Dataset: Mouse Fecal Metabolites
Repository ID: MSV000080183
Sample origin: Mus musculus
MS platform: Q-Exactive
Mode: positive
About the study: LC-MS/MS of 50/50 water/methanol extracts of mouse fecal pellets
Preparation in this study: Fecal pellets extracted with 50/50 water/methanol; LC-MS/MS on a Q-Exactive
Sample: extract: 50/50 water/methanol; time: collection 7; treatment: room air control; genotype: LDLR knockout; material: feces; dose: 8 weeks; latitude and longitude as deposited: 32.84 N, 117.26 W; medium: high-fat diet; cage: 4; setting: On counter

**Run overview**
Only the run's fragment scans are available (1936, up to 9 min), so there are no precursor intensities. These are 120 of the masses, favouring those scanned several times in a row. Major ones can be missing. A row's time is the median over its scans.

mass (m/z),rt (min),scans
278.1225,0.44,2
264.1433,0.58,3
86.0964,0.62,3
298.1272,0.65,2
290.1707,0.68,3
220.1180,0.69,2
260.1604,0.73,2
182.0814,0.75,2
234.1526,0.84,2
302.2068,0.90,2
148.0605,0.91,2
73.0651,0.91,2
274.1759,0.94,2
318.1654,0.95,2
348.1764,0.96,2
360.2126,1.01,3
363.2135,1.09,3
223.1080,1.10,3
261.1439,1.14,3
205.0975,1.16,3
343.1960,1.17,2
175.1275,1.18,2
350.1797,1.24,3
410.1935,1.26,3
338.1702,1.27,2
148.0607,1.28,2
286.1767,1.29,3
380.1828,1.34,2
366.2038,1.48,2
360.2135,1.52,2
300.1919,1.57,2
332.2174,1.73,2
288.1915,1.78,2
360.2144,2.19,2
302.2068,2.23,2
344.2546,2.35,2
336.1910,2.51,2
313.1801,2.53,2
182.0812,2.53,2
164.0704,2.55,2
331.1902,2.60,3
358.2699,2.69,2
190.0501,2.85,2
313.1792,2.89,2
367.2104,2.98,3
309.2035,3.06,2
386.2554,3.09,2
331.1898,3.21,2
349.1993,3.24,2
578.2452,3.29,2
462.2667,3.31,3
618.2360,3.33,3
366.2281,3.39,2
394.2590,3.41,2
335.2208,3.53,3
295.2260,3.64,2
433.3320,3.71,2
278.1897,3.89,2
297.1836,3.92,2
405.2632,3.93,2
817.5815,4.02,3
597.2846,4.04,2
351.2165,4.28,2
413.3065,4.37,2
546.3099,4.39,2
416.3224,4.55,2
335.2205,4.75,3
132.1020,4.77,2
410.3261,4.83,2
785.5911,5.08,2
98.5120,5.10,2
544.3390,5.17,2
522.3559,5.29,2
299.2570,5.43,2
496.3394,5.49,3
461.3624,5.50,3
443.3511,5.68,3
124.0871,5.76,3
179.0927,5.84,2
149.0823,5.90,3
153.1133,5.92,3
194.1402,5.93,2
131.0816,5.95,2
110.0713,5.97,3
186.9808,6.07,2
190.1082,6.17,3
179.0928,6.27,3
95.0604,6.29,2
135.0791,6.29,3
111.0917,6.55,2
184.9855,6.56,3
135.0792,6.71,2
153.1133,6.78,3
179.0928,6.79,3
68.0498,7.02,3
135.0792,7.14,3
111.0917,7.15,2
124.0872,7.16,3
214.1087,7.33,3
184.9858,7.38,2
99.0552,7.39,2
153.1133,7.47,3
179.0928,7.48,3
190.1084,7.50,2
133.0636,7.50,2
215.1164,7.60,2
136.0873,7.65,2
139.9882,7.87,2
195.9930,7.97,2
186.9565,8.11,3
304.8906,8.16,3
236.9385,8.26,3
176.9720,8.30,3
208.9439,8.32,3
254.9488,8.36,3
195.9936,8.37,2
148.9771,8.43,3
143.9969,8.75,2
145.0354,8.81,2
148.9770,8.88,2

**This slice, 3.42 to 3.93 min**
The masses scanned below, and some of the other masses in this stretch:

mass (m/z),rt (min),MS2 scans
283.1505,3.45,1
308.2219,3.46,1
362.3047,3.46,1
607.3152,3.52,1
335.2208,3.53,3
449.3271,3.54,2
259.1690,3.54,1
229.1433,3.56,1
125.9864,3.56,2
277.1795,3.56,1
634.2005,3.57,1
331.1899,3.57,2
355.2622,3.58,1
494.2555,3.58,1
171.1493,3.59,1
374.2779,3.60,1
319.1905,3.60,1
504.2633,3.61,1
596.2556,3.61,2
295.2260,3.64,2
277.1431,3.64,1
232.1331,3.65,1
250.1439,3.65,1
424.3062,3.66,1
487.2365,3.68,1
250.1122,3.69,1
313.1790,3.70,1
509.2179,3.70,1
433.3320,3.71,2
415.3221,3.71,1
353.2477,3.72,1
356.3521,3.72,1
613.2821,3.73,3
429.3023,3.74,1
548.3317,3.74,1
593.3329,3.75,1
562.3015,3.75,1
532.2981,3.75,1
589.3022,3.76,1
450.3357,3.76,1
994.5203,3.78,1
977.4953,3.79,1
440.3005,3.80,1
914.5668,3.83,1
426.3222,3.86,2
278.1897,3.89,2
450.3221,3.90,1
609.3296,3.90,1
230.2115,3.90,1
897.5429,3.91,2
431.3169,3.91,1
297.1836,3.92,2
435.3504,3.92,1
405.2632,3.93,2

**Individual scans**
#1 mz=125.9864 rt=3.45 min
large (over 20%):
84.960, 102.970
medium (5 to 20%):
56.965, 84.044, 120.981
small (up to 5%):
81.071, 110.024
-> Likely calcium adduct ion: CaC3H4NO2+. Estimated probability 0.65.

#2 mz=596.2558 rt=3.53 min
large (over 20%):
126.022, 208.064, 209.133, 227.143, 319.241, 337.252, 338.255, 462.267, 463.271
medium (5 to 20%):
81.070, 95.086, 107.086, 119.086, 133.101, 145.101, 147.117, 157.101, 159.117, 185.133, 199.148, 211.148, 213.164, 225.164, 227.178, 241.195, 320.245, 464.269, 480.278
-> Tentatively 3-Sulfocholyltaurine, CC(CCC(=O)NCCS(=O)(=O)O)C1CCC2C3C(O)CC4CC(OS(=O)(=O)O)CCC4(C)C3CC(O)C12C or a related isomer (C26H45NO10S2, [M+H]+). Estimated probability 0.52. Class: Steroids and steroid derivatives.
Candidates for C26H45NO10S2 [M+H]+, with the chance of each: 3-Sulfocholyltaurine, CC(CCC(=O)NCCS(=O)(=O)O)C1CCC2C3C(O)CC4CC(OS(=O)(=O)O)CCC4(C)C3CC(O)C12C, p=40% | CC(CCC(=O)NCCS(=O)(=O)O)C1CCC2C3C(OS(=O)(=O)O)CC4CC(O)CCC4(C)C3CC(O)C12C, p=13% | CC(CCC(=O)NCCS(=O)(=O)O)C1CCC2C3C(OS(=O)(=O)O)C(O)C4CC(O)CCC4(C)C3CCC12C, p=6% | something else, p=41%
Peak assignments: 480.278 C22H42NO10+ loss of C4H4S2 | 337.252 C24H33O+ | 319.241 C24H31+ | 241.195 C18H25+ | 227.178 C17H23+ | 227.143 C16H19O+ | 225.164 C17H21+ | 213.164 C16H21+ | 211.148 C16H19+ | 209.133 C16H17+ | 208.064 C7H14NO4S+ | 199.148 C15H19+ | 185.133 C14H17+ | 159.117 C12H15+ | 157.101 C12H13+ | 147.117 C11H15+ | 145.101 C11H13+ | 133.101 C10H13+ | 126.022 C2H8NO3S+ | 119.086 C9H11+ | 107.086 C8H11+ | 95.086 C7H11+ | 81.070 C6H9+

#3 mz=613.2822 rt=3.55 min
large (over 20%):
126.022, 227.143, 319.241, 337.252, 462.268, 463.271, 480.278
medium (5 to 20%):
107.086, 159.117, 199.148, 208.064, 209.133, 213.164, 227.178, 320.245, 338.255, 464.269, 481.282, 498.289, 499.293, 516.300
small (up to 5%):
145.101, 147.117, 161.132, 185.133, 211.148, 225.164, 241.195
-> Tentatively 3-Sulfocholyltaurine, CC(CCC(=O)NCCS(=O)(=O)O)C1CCC2C3C(O)CC4CC(OS(=O)(=O)O)CCC4(C)C3CC(O)C12C or a related isomer (C26H45NO10S2, [M+NH4]+). Estimated probability 0.52. Class: Steroids and steroid derivatives.
Candidates for C26H45NO10S2 [M+NH4]+, with the chance of each: 3-Sulfocholyltaurine, CC(CCC(=O)NCCS(=O)(=O)O)C1CCC2C3C(O)CC4CC(OS(=O)(=O)O)CCC4(C)C3CC(O)C12C, p=28% | CC(CCC(=O)NCCS(=O)(=O)O)C1CCC2C3C(OS(=O)(=O)O)CC4CC(O)CCC4(C)C3CC(O)C12C, p=14% | CC(CCC(=O)NCCS(=O)(=O)O)C1CCC2C3C(O)CC4CC(O)CCC4(C)C3CC(OS(=O)(=O)O)C12C (in silico), p=3% | something else, p=55%
Peak assignments: 516.300 C26H46NO7S+ loss of H3NO3S | 498.289 C23H48NO6S2+ loss of C3HNO4 | 464.269 C22H42NO7S+ loss of C4H7NO3S | 241.195 C18H25+ | 227.178 C17H23+ | 227.143 C16H19O+ | 225.164 C17H21+ | 213.164 C16H21+ | 211.148 C16H19+ | 208.064 C7H14NO4S+ | 199.148 C15H19+ | 185.133 C14H17+ | 159.117 C12H15+ | 147.117 C11H15+ | 145.101 C11H13+ | 126.022 C2H8NO3S+ | 107.086 C8H11+

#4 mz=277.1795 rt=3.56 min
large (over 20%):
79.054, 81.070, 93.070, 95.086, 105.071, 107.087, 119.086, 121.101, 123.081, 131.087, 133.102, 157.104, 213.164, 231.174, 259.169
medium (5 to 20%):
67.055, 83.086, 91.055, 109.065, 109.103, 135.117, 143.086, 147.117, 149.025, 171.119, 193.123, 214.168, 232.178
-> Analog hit: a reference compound | C=C1CCC2C(C)(C(=O)O)CCCC2(C)C1CCC(=CCO)CO | [M+H-H2O]+ | delta -42.0470 | -C3H6. That gives C17H25O3+. The link is tentative.
Peak assignments: 259.169 C17H23O2+ loss of H2O | 231.174 C16H23O+ loss of CH2O2 | 213.164 C16H21+ loss of CH2O2 + H2O | 193.123 C12H17O2+ loss of C5H8O | 147.117 C11H15+ loss of C6H10O3 | 143.086 C11H11+ loss of C6H14O3 | 135.117 C10H15+ loss of C7H10O3 | 133.102 C10H13+ loss of C7H12O3 | 123.081 C8H11O+ loss of C9H14O2 | 121.101 C9H13+ loss of C8H12O3 | 119.086 C9H11+ loss of C8H14O3 | 109.065 C7H9O+ loss of C10H16O2 | 95.086 C7H11+ loss of C10H14O3 | 93.070 C7H9+ loss of C10H16O3 | 91.055 C7H7+ loss of C10H18O3 | 81.070 C6H9+ loss of C11H16O3 | 79.054 C6H7+ loss of C11H18O3 | 67.055 C5H7+

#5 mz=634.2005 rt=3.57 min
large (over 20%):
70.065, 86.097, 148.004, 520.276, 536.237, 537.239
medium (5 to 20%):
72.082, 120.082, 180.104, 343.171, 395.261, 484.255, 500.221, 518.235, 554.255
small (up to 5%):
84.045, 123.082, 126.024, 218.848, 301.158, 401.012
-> Small ions: 86.097 C5H12N+, 72.082 C4H10N+, 70.065 C4H8N+.

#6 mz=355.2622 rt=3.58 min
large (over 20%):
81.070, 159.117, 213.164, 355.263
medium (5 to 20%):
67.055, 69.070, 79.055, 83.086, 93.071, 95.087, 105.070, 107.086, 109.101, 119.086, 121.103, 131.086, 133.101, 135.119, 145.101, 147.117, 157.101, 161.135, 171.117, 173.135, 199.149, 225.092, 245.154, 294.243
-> The ion is C24H35O2+. Estimated probability 1.00. Class: Steroids and steroid derivatives.
Peak assignments: 355.263 C24H35O2+ (precursor) | 245.154 C16H21O2+ loss of C8H14 | 213.164 C16H21+ loss of C8H14O2 | 199.149 C15H19+ loss of C9H16O2 | 171.117 C13H15+ loss of C11H20O2 | 159.117 C12H15+ loss of C12H20O2 | 157.101 C12H13+ loss of C12H22O2 | 147.117 C11H15+ | 145.101 C11H13+ | 133.101 C10H13+ | 131.086 C10H11+ | 119.086 C9H11+ | 109.101 C8H13+ | 107.086 C8H11+ | 105.070 C8H9+ | 95.087 C7H11+ | 93.071 C7H9+ | 83.086 C6H11+ | 81.070 C6H9+ | 79.055 C6H7+ | 69.070 C5H9+ | 67.055 C5H7+

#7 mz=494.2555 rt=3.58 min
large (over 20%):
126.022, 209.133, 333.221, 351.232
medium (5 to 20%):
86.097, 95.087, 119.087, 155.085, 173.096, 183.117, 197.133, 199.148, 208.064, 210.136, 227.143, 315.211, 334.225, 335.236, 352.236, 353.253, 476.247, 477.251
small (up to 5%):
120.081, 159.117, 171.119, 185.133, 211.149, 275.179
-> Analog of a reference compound (CC(CCC(=O)NCCS(=O)(=O)O)C1CCC2C3C=CC4CC(=O)CCC4(C)C3CC(O)C12C); mass difference -2.0157, -H2. Ion C26H40NO6S+, neutral C26H39NO6S. The scaffold is a hypothesis.
Peak assignments: 476.247 C26H38NO5S+ loss of H2O | 353.253 C21H37O2S+ loss of C5H3NO4 | 351.232 C24H31O2+ | 335.236 C24H31O+ | 333.221 C24H29O+ | 315.211 C24H27+ | 227.143 C16H19O+ | 211.149 C16H19+ | 209.133 C16H17+ | 208.064 C7H14NO4S+ | 199.148 C15H19+ | 197.133 C15H17+ | 185.133 C14H17+ | 183.117 C14H15+ | 173.096 C12H13O+ | 171.119 C10H19S+ | 159.117 C12H15+ | 155.085 C12H11+ | 126.022 C2H8NO3S+ | 95.087 C7H11+ | 86.097 C5H12N+

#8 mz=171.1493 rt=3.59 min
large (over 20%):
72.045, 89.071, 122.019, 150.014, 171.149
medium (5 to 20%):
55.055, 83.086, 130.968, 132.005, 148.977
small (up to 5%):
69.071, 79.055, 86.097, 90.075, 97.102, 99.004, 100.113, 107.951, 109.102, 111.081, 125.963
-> Tentatively 3-Cyclohexyl-1,1-dimethylurea, CN(C)C(=O)NC1CCCCC1 (C9H18N2O, [M+H]+). Estimated probability 0.62.
Candidates for C9H18N2O [M+H]+, with the chance of each: 3-Cyclohexyl-1,1-dimethylurea, CN(C)C(=O)NC1CCCCC1, p=62% | something else, p=38%
Peak assignments: 171.149 C9H19N2O+ (precursor) | 111.081 C7H11O+ loss of C2H8N2 | 100.113 C6H14N+ loss of C3H5NO | 89.071 C3H9N2O+ loss of C6H10 | 83.086 C6H11+ loss of C3H8N2O | 79.055 C6H7+ | 72.045 C3H6NO+ loss of C6H13N | 55.055 C4H7+ loss of C5H12N2O

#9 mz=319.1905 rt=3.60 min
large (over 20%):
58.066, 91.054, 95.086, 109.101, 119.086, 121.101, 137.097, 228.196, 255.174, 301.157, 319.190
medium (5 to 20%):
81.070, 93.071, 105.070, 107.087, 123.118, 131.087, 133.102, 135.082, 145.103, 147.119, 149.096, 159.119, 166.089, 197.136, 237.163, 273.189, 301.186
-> The ion is C19H27O4+. Estimated probability 0.99.
Peak assignments: 319.190 C19H27O4+ (precursor) | 255.174 C18H23O+ loss of CH2O2 + H2O | 237.163 C18H21+ | 149.096 C10H13O+ loss of C9H14O3 | 137.097 C9H13O+ loss of C10H14O3 | 133.102 C10H13+ loss of C9H14O4 | 121.101 C9H13+ loss of C10H14O4 | 119.086 C9H11+ | 109.101 C8H13+ | 105.070 C8H9+ | 95.086 C7H11+ | 93.071 C7H9+ | 91.054 C7H7+ | 81.070 C6H9+

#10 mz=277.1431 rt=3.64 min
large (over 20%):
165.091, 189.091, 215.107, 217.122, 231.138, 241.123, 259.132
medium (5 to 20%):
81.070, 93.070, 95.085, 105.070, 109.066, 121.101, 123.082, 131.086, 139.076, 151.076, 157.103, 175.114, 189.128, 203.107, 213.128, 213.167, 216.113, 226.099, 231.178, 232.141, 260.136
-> The ion is C16H21O4+. Estimated probability 0.99.
Candidates, with the chance of each: CC1=C(C)C(=O)C(CCC2(C)CCC(=O)O2)=C(C)C1=O as [M+H]+, p=17% | Tocopheronic acid, CC1=C(C)C(=O)C(CCC(C)(O)CCC(=O)O)=C(C)C1=O as [M+H-H2O]+, p=11% | CC(=CCC1=C(C)C(=O)C(C)=C(C)C1=O)CCC(=O)O as [M+H]+, p=9% | something else, p=63%
Peak assignments: 259.132 C16H19O3+ loss of H2O | 241.123 C16H17O2+ loss of 2 H2O | 231.138 C15H19O2+ loss of CH2O2 | 217.122 C14H17O2+ loss of C2H4O2 | 215.107 C14H15O2+ loss of C2H6O2 | 213.128 C15H17O+ loss of CH2O2 + H2O | 203.107 C13H15O2+ loss of C3H6O2 | 189.128 C13H17O+ loss of C3H4O3 | 189.091 C12H13O2+ loss of C4H8O2 | 165.091 C10H13O2+ loss of C6H8O2 | 151.076 C9H11O2+ loss of C7H10O2 | 139.076 C8H11O2+ loss of C8H10O2 | 131.086 C10H11+ loss of C6H10O4 | 121.101 C9H13+ loss of C7H8O4 | 105.070 C8H9+ loss of C8H12O4 | 95.085 C7H11+ loss of C9H10O4 | 93.070 C7H9+ loss of C9H12O4 | 81.070 C6H9+ loss of C10H12O4

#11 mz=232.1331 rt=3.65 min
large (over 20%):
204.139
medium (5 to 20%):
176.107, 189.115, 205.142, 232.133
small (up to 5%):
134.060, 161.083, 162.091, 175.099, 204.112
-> The ion is C14H18NO2+. Estimated probability 1.00.
Peak assignments: 232.133 C14H18NO2+ (precursor) | 204.139 C13H18NO+ loss of CO | 176.107 C11H14NO+ loss of C3H4O

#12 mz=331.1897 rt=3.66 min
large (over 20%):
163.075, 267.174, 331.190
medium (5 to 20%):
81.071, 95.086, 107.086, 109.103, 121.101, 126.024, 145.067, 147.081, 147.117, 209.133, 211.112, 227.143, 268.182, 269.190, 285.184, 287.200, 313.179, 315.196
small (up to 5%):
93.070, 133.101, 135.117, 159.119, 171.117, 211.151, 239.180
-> The ion is C20H27O4+. Estimated probability 0.99.
Peak assignments: 331.190 C20H27O4+ (precursor) | 313.179 C20H25O3+ loss of H2O | 287.200 C19H27O2+ loss of CO2 | 285.184 C19H25O2+ loss of CH2O2 | 269.190 C19H25O+ loss of CH2O3 | 268.182 C19H24O+• | 267.174 C19H23O+ loss of CH2O2 + H2O | 239.180 C18H23+ loss of C2H4O4 | 227.143 C16H19O+ loss of C4H8O3 | 211.112 C15H15O+ loss of C5H12O3 | 209.133 C16H17+ loss of C4H10O4 | 171.117 C13H15+ loss of C7H12O4 | 163.075 C10H11O2+ loss of C10H16O2 | 147.117 C11H15+ loss of C9H12O4 | 147.081 C10H11O+ loss of C10H16O3 | 135.117 C10H15+ loss of C10H12O4 | 133.101 C10H13+ loss of C10H14O4 | 121.101 C9H13+ | 107.086 C8H11+ | 95.086 C7H11+ | 93.070 C7H9+ | 81.071 C6H9+

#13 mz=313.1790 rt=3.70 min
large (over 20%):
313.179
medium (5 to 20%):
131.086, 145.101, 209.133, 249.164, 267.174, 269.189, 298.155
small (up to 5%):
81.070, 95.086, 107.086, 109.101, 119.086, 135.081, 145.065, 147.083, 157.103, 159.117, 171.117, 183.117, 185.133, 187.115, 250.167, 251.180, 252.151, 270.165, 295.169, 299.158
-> The ion is C20H25O3+. Estimated probability 1.00.
Peak assignments: 313.179 C20H25O3+ (precursor) | 298.155 C19H22O3+• | 295.169 C20H23O2+ loss of H2O | 269.189 C19H25O+ loss of CO2 | 267.174 C19H23O+ loss of CH2O2 | 252.151 C18H20O+• | 251.180 C19H23+ loss of CH2O3 | 249.164 C19H21+ loss of CH2O2 + H2O | 209.133 C16H17+ loss of C4H8O3 | 185.133 C14H17+ loss of C6H8O3 | 183.117 C14H15+ loss of C6H10O3 | 171.117 C13H15+ loss of C7H10O3 | 159.117 C12H15+ loss of C8H10O3 | 145.101 C11H13+ loss of C9H12O3 | 145.065 C10H9O+ loss of C10H16O2 | 135.081 C9H11O+ loss of C11H14O2 | 131.086 C10H11+ loss of C10H14O3 | 119.086 C9H11+ loss of C11H14O3 | 109.101 C8H13+ | 107.086 C8H11+ | 95.086 C7H11+ | 81.070 C6H9+

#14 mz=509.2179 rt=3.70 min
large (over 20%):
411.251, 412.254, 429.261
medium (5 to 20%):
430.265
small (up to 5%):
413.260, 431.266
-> C24H38NaO8S+; most likely C24H38O8S as [M+Na]+. No structure assigned. Estimated probability 0.99. Class: Steroids and steroid derivatives.
Candidates for C24H38O8S [M+Na]+, with the chance of each: CC(CCC(=O)O)C1CCC2C3C(O)CC4CC(OS(=O)(=O)O)CCC4(C)C3CC(=O)C12C (in silico), p=13% | CC(CCC(=O)O)C1CCC2C3C(OS(=O)(=O)O)CC4CC(=O)CCC4(C)C3CC(O)C12C, p=13% | CC(CCC(=O)O)C1CCC2C3C(=O)CC4CC(O)CCC4(C)C3CC(OS(=O)(=O)O)C12C (in silico), p=3% | something else, p=71%
Peak assignments: 429.261 C24H38NaO5+ loss of SO3 | 411.251 C24H36NaO4+ loss of H2O4S

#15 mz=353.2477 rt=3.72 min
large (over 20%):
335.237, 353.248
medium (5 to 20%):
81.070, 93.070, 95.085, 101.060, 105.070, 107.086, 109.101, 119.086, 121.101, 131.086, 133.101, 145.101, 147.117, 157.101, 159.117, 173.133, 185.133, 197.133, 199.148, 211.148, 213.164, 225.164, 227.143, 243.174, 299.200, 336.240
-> The ion is C24H33O2+. Estimated probability 0.99. Class: Steroids and steroid derivatives. Possibly formed in the source.
Peak assignments: 353.248 C24H33O2+ (precursor) | 335.237 C24H31O+ loss of H2O | 299.200 C20H27O2+ loss of C4H6 | 243.174 C17H23O+ loss of C7H10O | 227.143 C16H19O+ loss of C8H14O | 225.164 C17H21+ loss of C7H12O2 | 213.164 C16H21+ loss of C8H12O2 | 211.148 C16H19+ loss of C8H14O2 | 199.148 C15H19+ loss of C9H14O2 | 197.133 C15H17+ loss of C9H16O2 | 185.133 C14H17+ loss of C10H16O2 | 173.133 C13H17+ loss of C11H16O2 | 159.117 C12H15+ loss of C12H18O2 | 157.101 C12H13+ loss of C12H20O2 | 147.117 C11H15+ | 145.101 C11H13+ | 133.101 C10H13+ | 131.086 C10H11+ | 121.101 C9H13+ | 119.086 C9H11+ | 109.101 C8H13+ | 107.086 C8H11+ | 105.070 C8H9+ | 101.060 C5H9O2+ | 95.085 C7H11+ | 93.070 C7H9+ | 81.070 C6H9+

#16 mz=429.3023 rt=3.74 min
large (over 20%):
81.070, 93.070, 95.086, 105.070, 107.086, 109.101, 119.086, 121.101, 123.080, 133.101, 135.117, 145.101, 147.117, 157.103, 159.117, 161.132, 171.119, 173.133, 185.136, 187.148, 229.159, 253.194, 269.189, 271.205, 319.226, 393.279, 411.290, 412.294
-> The ion is C27H41O4+. Estimated probability 1.00.
Peak assignments: 411.290 C27H39O3+ loss of H2O | 393.279 C27H37O2+ loss of 2 H2O | 319.226 C20H31O3+ loss of C7H10O | 271.205 C19H27O+ loss of C8H14O3 | 269.189 C19H25O+ loss of C8H16O3 | 253.194 C19H25+ loss of C8H16O4 | 229.159 C16H21O+ | 187.148 C14H19+ | 173.133 C13H17+ | 161.132 C12H17+ | 159.117 C12H15+ | 147.117 C11H15+ | 145.101 C11H13+ | 135.117 C10H15+ | 133.101 C10H13+ | 123.080 C8H11O+ | 121.101 C9H13+ | 119.086 C9H11+ | 109.101 C8H13+ | 107.086 C8H11+ | 105.070 C8H9+ | 95.086 C7H11+ | 93.070 C7H9+ | 81.070 C6H9+

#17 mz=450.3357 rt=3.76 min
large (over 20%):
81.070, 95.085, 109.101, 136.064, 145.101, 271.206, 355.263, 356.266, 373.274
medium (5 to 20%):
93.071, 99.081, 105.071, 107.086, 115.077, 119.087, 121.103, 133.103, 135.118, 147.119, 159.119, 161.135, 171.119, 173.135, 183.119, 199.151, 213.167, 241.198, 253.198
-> Small ions: 145.101 C11H13+, 109.101 C8H13+, 107.086 C8H11+, 105.071 C8H9+, 99.081 C6H11O+, 95.085 C7H11+, 93.071 C7H9+, 81.070 C6H9+.

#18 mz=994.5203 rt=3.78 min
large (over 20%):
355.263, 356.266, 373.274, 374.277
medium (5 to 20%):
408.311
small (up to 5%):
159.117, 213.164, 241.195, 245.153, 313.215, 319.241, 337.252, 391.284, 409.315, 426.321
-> The ion is C48H84NO16S2+. This ion alone may not settle the call. Estimated probability 0.94.
Peak assignments: 408.311 C24H42NO4+ | 373.274 C24H37O3+ | 355.263 C24H35O2+ | 337.252 C24H33O+

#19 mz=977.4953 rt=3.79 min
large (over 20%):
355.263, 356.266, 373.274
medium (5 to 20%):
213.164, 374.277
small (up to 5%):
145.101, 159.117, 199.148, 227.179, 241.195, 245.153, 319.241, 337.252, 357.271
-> The ion is C48H81O16S2+. Estimated probability 1.00. Class: Steroids and steroid derivatives.
Candidates for C24H40O8S [2M+H]+, with the chance of each: Cholic acid 3-sulfate, CC(CCC(=O)O)C1CCC2C3C(O)CC4CC(OS(=O)(=O)O)CCC4(C)C3CC(O)C12C, p=13% | something else, p=87%
Peak assignments: 373.274 C24H37O3+ | 355.263 C24H35O2+ | 337.252 C24H33O+ | 213.164 C16H21+

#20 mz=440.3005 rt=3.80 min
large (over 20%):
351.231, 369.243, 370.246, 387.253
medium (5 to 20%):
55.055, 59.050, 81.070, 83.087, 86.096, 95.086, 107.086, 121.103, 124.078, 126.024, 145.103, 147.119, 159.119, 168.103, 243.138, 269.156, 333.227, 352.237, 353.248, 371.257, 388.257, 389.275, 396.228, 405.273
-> C24H42NO6+; most likely C24H38O6 as [M+NH4]+. No structure assigned. Estimated probability 0.95. Class: Steroids and steroid derivatives.
Candidates for C24H38O6 [M+NH4]+, with the chance of each: CC(CCC(=O)O)C1CCC2C3C(=O)C(O)C4CC(O)CCC4(C)C3CC(O)C12C, p=8% | CC(CCC(=O)O)C1CCC2C3C(O)CC4CC(O)CCC4(C)C3C(O)C(=O)C12C, p=5% | something else, p=87%
Peak assignments: 387.253 C24H35O4+ loss of 2 H2O + NH3 | 369.243 C24H33O3+ | 351.231 C24H31O2+ | 333.227 C17H33O6+ loss of C7H9N | 168.103 C9H14NO2+ | 107.086 C8H11+ | 95.086 C7H11+ | 83.087 C6H11+ | 81.070 C6H9+ | 59.050 C3H7O+ | 55.055 C4H7+

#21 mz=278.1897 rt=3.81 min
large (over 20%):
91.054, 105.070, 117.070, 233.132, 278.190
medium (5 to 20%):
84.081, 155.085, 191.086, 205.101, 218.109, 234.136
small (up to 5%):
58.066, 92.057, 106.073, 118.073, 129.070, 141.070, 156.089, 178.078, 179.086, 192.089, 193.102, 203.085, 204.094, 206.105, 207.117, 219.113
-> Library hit: Amitriptyline; C20H23N; [M+H]+; CN(C)CCC=C1c2ccccc2CCc2ccccc21. Compound class: Benzenoids / Dibenzocycloheptenes.
Peak assignments: 278.190 C20H24N+ (precursor) | 233.132 C18H17+ loss of C2H7N | 218.109 C17H14+• | 207.117 C16H15+ from *C=C1c2ccccc2CCc2ccccc21 | 205.101 C16H13+ from *C=C1c2ccccc2CCc2ccccc21 | 193.102 C15H13+ loss of C5H11N | 191.086 C15H11+ loss of C5H13N | 179.086 C14H11+ loss of C6H13N | 155.085 C12H11+ loss of C8H13N | 141.070 C11H9+ loss of C9H15N | 129.070 C10H9+ loss of C10H15N | 117.070 C9H9+ loss of C11H15N | 105.070 C8H9+ loss of C12H15N | 91.054 C7H7+ benzyl/tropylium | 84.081 C5H10N+ loss of C15H14 | 58.066 C3H8N+ dimethyliminium

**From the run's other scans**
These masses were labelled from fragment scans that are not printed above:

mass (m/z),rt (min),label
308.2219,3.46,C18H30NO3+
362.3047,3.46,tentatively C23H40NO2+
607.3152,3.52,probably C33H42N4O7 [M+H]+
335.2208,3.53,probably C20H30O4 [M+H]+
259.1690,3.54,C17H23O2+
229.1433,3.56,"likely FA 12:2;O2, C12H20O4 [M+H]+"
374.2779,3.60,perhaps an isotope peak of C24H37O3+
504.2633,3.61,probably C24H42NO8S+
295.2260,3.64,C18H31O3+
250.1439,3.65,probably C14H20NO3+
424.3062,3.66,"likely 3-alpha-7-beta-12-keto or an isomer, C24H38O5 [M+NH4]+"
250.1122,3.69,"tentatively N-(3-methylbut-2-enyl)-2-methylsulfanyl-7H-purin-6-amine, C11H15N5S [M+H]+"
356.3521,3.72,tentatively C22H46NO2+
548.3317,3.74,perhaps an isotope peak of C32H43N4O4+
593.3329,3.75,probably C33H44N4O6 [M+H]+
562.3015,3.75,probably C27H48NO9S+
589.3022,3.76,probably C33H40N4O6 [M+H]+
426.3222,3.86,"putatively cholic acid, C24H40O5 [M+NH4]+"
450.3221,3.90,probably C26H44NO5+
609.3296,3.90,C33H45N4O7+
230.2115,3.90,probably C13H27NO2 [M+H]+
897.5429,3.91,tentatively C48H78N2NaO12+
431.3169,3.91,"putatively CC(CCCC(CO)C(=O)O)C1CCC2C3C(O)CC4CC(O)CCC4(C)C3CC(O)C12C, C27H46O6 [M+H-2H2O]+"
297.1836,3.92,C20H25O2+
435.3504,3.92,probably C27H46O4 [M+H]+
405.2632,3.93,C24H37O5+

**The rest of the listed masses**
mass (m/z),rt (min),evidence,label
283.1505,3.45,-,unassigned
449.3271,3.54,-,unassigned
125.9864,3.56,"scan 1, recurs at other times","probably a calcium adduct ion (perhaps background, or a peak's tail)"
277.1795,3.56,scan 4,C17H25O3+
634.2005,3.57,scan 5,unassigned
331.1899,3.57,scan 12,C20H27O4+
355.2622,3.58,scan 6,C24H35O2+
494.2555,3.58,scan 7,C26H40NO6S+
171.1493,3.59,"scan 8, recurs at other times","tentatively 3-Cyclohexyl-1,1-dimethylurea, C9H18N2O [M+H]+ (perhaps background, or a peak's tail)"
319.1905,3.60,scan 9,C19H27O4+
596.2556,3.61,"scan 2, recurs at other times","tentatively 3-Sulfocholyltaurine or an isomer, C26H45NO10S2 [M+H]+ (perhaps background, or a peak's tail)"
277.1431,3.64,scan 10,C16H21O4+
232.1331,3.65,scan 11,C14H18NO2+
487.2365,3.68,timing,probably [M+H]+ of the molecule that gives 509.2179 (C24H38O8S)
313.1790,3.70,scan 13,C20H25O3+
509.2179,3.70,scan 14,probably C24H38O8S [M+Na]+
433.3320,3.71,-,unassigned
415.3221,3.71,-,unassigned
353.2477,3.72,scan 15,C24H33O2+
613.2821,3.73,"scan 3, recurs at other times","tentatively 3-Sulfocholyltaurine or an isomer, C26H45NO10S2 [M+NH4]+ (perhaps background, or a peak's tail)"
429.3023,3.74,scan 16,C27H41O4+
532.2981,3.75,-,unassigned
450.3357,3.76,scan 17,unassigned
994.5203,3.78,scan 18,probably C48H84NO16S2+
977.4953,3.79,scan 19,C48H81O16S2+
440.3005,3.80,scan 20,probably C24H38O6 [M+NH4]+
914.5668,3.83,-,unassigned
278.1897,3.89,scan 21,"putatively Amitriptyline, C20H23N [M+H]+"

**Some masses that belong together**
- At 3.70 min, 2 masses probably come from one molecule, C24H38O8S: 509.2179 [M+Na]+ and 487.2365 [M+H]+.